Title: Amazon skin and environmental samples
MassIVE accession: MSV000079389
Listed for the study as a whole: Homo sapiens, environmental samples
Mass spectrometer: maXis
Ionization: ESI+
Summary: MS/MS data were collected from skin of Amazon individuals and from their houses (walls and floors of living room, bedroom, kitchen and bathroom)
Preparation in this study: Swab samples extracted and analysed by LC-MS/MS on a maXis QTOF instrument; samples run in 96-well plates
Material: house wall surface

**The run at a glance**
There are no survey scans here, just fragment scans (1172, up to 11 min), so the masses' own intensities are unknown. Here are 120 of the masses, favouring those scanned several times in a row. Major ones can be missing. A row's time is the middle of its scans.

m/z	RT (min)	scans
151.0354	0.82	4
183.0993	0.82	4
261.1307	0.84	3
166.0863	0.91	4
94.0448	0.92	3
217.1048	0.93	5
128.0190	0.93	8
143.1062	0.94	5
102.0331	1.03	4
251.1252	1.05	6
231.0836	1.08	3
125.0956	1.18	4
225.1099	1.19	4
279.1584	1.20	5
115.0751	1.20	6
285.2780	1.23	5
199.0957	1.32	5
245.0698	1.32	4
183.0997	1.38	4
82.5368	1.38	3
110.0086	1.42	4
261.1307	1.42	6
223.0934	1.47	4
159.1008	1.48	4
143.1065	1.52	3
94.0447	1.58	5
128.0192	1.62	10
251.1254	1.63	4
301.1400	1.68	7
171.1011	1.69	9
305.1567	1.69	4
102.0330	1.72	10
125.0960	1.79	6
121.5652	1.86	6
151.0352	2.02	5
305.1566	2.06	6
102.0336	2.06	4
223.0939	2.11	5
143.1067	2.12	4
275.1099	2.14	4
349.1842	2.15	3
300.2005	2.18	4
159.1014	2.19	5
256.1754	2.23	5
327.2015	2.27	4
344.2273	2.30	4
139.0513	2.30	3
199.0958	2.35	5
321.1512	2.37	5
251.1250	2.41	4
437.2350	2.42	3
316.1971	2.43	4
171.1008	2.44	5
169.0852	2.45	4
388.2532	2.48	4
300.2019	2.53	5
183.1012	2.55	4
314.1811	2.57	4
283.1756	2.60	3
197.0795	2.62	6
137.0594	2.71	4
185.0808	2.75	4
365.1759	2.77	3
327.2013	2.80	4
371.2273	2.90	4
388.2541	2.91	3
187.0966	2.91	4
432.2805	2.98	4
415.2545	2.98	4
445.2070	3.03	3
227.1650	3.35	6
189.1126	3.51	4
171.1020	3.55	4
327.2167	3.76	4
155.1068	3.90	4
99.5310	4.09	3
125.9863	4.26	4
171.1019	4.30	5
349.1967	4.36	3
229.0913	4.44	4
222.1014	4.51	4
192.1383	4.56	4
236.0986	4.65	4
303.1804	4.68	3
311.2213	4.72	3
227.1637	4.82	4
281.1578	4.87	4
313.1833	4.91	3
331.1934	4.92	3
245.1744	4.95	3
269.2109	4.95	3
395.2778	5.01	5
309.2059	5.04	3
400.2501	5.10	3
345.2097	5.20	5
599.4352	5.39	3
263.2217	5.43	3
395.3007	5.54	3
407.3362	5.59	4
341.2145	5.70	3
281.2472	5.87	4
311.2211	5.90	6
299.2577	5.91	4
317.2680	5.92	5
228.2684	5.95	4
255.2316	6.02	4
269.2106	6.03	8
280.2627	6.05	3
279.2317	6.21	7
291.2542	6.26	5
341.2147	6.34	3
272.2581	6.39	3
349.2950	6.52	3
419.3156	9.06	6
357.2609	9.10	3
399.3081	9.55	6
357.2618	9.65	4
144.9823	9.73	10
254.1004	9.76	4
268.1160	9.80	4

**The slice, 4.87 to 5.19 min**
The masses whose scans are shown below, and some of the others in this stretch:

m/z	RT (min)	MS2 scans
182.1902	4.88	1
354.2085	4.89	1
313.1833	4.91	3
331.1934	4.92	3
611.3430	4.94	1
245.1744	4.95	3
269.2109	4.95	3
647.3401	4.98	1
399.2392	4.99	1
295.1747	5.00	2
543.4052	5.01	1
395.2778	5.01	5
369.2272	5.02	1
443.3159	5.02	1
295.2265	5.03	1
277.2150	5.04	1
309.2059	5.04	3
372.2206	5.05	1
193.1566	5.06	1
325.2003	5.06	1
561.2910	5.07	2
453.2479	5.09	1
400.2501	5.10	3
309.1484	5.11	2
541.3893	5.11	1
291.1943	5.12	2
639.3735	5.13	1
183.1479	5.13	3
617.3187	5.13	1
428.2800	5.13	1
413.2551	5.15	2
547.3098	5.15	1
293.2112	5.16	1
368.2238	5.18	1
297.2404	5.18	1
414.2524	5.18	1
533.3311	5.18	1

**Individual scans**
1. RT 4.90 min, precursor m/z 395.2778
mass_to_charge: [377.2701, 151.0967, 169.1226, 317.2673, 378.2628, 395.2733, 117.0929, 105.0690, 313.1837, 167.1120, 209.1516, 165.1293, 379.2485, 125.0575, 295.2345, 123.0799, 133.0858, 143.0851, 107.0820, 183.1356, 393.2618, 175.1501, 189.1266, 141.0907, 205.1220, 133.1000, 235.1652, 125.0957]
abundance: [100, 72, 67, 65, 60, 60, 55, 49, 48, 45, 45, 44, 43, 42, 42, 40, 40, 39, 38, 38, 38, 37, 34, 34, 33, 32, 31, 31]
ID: Small ions: 143.0851 C11H11+.

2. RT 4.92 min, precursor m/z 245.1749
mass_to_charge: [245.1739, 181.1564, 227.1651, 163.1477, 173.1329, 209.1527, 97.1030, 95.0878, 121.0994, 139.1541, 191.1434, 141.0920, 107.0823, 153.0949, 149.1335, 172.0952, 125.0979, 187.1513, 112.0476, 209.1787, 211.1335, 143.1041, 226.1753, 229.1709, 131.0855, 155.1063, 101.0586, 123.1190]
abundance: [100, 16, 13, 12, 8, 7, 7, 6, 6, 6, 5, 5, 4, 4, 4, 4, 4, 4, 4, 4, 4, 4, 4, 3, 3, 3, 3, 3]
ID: Composition C13H25O4+; not identified further.

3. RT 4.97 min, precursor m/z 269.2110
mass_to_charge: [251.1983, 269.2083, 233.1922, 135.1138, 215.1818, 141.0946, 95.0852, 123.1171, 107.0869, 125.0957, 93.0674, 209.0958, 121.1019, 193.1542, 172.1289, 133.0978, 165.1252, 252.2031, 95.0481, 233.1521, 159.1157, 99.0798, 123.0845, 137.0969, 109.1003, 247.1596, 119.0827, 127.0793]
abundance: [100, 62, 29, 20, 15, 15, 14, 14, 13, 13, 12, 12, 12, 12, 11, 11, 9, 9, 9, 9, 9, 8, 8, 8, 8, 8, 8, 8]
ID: Small ions: 137.0969 C9H13O+, 123.1171 C9H15+, 121.1019 C9H13+, 95.0852 C7H11+.

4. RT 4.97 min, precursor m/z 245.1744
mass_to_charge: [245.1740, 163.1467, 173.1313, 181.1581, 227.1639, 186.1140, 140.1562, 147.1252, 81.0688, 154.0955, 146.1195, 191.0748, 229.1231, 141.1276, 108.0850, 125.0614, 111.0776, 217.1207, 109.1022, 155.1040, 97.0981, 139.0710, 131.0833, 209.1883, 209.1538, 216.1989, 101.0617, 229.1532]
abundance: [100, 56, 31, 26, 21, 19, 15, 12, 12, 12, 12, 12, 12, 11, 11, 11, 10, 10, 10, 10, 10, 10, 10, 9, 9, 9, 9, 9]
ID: Best ion formula, uncertain: C13H25O4+.

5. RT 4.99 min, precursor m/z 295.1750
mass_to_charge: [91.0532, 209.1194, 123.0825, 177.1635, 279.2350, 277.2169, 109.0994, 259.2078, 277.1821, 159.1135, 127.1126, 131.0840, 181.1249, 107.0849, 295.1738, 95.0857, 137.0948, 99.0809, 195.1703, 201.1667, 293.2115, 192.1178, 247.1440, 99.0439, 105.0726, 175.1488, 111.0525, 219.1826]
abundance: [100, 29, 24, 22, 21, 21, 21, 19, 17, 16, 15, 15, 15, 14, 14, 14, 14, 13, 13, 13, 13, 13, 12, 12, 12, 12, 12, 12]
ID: Small ions: 127.1126 C8H15O+, 99.0809 C6H11O+, 95.0857 C7H11+.

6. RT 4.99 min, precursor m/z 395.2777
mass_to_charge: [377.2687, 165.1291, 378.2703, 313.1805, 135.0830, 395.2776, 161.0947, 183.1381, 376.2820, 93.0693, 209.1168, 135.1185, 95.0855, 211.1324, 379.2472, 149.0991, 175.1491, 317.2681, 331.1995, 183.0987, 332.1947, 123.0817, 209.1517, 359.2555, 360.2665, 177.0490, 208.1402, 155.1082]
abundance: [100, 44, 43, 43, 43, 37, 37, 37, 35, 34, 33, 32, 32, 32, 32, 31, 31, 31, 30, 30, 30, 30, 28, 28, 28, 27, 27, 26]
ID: Composition C23H39O5+; not identified further. This scan alone may not settle the call.

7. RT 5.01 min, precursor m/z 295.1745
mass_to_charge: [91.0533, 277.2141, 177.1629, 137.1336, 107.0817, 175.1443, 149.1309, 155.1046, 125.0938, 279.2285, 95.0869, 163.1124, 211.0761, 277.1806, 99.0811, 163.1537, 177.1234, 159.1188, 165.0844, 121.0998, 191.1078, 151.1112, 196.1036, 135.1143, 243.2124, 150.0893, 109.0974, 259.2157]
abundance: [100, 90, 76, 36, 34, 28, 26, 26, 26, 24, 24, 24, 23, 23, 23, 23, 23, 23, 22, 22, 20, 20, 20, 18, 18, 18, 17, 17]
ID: Best ion formula, uncertain: C17H27O2S+. Another ion of the same compound would help confirm this. Some main peaks are unassigned, so the spectrum may be mixed.

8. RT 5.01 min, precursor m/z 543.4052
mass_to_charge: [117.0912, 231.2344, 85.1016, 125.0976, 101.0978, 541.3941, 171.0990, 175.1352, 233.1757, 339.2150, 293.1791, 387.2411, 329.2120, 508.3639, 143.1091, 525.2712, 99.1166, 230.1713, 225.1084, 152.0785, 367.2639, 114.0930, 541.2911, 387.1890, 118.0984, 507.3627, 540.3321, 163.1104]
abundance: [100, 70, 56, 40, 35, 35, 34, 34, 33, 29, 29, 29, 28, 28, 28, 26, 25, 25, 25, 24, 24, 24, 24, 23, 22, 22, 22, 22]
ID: Best ion formula, uncertain: C34H55O5+. Some main peaks are unassigned, so the spectrum may be mixed.

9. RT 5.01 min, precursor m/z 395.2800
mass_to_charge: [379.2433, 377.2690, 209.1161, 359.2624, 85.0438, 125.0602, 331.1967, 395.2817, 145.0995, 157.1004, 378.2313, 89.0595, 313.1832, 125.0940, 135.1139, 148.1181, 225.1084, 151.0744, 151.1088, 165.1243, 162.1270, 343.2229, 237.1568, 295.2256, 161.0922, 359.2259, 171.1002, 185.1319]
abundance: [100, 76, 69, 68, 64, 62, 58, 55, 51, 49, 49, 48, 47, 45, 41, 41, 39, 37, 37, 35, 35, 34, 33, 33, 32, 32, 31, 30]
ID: Best ion formula, uncertain: C23H39O5+. Some main peaks are unassigned, so the spectrum may be mixed.

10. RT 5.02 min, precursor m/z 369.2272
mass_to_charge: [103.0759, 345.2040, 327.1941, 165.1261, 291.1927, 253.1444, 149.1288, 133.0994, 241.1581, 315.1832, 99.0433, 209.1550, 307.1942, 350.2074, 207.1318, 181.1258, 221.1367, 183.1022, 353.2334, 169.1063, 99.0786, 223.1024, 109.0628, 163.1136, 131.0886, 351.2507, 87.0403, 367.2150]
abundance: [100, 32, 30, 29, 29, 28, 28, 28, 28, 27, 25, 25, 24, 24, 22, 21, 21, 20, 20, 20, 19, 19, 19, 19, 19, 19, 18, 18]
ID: Ion C20H33O6+, likely [M+H]+ of C20H32O6; structure open.

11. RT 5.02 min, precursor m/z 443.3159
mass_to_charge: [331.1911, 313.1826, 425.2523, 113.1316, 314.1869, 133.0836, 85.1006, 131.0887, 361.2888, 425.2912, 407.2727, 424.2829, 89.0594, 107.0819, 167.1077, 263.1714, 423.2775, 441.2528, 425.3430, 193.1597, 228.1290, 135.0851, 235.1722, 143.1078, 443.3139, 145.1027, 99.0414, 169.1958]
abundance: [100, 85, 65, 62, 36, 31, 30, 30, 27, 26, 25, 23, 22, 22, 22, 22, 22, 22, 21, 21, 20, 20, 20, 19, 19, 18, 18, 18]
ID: Best ion formula, uncertain: C28H43O4+. Some main peaks are unassigned, so the spectrum may be mixed.

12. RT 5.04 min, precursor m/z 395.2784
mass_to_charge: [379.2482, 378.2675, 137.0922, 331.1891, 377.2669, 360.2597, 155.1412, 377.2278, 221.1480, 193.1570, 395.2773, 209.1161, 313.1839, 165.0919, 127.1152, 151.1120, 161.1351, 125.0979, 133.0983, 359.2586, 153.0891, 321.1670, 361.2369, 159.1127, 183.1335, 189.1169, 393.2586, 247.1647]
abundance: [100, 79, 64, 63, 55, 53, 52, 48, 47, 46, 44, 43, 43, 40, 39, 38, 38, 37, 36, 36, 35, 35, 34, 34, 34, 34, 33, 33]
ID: Composition C23H39O5+; not identified further. This scan alone may not settle the call. Some main peaks are unassigned, so the spectrum may be mixed.

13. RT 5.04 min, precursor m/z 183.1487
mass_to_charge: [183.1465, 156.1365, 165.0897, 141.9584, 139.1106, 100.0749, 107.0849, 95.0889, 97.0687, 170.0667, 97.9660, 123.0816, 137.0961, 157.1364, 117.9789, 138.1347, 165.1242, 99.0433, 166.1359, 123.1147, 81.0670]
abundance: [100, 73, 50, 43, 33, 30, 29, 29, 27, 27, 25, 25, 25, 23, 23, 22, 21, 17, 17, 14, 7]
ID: Losses from the precursor: HCN to 156.1365. Small ions: 107.0849 C8H11+.

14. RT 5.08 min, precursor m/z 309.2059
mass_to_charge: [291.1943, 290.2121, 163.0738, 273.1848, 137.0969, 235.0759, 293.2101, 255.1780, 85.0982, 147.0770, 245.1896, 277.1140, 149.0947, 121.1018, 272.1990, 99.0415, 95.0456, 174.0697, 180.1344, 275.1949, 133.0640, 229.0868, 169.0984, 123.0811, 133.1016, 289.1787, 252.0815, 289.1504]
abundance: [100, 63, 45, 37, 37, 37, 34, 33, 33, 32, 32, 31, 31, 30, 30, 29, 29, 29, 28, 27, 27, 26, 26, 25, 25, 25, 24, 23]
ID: Composition C18H29O4+; not identified further.

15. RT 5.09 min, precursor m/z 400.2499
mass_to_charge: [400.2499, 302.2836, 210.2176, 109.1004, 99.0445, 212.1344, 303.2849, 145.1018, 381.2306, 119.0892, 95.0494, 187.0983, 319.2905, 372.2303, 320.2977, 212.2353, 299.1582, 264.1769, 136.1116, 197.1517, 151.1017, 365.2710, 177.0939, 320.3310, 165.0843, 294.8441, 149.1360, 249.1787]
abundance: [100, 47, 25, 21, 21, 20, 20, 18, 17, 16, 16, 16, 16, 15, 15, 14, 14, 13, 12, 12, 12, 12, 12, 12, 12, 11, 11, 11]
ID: Small ions: 145.1018 C11H13+, 136.1116 C9H14N+, 109.1004 C8H13+, 99.0445 C5H7O2+, 95.0494 C6H7O+.

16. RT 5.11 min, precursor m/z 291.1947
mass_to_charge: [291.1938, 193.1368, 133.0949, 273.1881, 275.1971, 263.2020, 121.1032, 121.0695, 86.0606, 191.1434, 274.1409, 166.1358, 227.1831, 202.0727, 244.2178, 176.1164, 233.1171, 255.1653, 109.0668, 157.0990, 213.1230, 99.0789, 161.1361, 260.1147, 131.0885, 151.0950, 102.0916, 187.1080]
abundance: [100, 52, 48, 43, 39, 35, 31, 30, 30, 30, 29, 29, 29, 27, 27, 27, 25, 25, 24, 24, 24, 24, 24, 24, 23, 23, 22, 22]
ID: Composition C18H27O3+; not identified further. This scan alone may not settle the call. Some main peaks are unassigned, so the spectrum may be mixed.

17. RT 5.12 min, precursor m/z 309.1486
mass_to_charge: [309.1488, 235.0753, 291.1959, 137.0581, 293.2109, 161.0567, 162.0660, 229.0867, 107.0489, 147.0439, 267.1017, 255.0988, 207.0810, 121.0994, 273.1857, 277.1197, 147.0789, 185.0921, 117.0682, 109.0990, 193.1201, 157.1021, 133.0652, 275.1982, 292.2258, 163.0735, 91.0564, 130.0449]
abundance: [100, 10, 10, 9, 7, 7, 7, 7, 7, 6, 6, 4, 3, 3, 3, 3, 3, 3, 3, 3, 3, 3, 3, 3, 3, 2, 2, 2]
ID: Best ion formula, uncertain: C20H21O3+. This scan alone may not settle the call.

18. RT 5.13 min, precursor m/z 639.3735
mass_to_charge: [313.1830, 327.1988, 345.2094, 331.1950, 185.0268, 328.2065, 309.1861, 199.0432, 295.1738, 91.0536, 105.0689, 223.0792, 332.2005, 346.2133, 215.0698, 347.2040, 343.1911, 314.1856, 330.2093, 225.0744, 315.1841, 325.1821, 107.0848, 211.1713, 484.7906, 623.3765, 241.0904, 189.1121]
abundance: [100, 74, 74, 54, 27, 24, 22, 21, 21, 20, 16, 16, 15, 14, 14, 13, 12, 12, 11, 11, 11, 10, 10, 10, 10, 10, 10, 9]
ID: Small ions: 107.0848 C8H11+, 91.0536 C7H7+.

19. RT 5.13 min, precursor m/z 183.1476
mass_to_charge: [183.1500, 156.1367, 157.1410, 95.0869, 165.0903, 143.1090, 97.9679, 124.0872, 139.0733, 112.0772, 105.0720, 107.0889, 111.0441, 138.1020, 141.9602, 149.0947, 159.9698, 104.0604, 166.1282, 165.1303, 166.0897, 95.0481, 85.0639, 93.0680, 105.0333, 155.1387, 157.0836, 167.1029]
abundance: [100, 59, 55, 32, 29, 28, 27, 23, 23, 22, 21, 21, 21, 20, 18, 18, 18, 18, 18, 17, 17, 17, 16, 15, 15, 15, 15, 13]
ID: Losses from the precursor: HCN to 156.1367. Small ions: 138.1020 C7H12N3+.

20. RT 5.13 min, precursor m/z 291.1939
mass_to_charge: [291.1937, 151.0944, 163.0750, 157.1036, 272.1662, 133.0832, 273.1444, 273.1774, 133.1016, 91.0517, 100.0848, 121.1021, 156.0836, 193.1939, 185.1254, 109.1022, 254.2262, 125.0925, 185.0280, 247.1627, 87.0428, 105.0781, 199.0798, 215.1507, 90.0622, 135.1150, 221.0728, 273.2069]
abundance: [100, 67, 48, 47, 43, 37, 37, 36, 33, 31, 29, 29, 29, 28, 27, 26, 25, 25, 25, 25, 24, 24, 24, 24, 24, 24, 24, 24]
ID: Best ion formula, uncertain: C18H27O3+. This scan alone may not settle the call. Some main peaks are unassigned, so the spectrum may be mixed.

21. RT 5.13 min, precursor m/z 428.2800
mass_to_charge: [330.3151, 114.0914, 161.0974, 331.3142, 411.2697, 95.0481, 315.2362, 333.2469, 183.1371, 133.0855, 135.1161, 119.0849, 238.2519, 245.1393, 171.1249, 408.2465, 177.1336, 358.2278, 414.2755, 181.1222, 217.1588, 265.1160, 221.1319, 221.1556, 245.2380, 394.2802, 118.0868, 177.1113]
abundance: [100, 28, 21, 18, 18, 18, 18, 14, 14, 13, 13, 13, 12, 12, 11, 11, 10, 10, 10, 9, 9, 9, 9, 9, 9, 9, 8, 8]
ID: Small ions: 135.1161 C10H15+, 119.0849 C9H11+, 118.0868 C5H12NO2+.

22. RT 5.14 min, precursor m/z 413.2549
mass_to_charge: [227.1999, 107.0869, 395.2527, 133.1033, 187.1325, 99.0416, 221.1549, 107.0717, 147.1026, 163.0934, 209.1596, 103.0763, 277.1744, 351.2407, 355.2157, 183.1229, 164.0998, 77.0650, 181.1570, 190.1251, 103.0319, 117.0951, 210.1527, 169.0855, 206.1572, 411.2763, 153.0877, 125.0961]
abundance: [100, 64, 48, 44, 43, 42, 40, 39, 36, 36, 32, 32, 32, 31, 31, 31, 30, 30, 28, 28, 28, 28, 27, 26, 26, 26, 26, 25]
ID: Small ions: 147.1026 C7H15O3+, 103.0763 C5H11O2+.

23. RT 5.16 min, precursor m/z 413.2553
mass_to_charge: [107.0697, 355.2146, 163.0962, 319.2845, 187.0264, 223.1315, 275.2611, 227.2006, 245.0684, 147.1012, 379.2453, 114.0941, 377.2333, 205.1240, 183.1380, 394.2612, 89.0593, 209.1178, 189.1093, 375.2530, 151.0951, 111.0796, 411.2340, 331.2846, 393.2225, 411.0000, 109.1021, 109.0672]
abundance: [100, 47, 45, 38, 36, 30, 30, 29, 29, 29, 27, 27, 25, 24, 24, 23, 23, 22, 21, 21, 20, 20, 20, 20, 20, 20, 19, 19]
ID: Losses from the precursor: 2 H2O to 377.2333. Small ions: 109.1021 C8H13+, 107.0697 C4H11O3+, 89.0593 C4H9O2+.

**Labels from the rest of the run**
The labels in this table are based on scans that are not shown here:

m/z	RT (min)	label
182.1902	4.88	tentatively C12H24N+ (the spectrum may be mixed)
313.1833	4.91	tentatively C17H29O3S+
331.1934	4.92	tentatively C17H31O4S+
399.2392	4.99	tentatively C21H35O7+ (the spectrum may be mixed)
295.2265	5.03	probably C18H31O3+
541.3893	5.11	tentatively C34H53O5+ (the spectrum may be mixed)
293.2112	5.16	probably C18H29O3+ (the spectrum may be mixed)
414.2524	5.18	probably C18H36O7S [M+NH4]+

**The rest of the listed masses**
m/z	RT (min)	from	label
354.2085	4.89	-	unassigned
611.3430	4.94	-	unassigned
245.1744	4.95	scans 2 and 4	probably C13H25O4+
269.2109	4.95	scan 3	unassigned
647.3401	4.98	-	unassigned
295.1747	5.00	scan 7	tentatively C17H27O2S+ (the spectrum may be mixed)
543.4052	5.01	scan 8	tentatively C34H55O5+ (the spectrum may be mixed)
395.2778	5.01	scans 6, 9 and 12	probably C23H39O5+
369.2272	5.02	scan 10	probably C20H32O6 [M+H]+
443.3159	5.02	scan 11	tentatively C28H43O4+ (the spectrum may be mixed)
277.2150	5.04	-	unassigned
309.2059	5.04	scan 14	probably C18H29O4+
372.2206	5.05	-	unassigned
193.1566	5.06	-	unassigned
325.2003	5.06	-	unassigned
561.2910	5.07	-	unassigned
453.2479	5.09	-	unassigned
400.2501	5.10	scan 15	unassigned
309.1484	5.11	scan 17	tentatively C20H21O3+
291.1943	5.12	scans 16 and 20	probably C18H27O3+ (the spectrum may be mixed)
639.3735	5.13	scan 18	unassigned
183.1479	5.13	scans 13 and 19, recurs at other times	unassigned (perhaps background, or a peak's tail)
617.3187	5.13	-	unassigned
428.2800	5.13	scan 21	unassigned
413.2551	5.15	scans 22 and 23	unassigned
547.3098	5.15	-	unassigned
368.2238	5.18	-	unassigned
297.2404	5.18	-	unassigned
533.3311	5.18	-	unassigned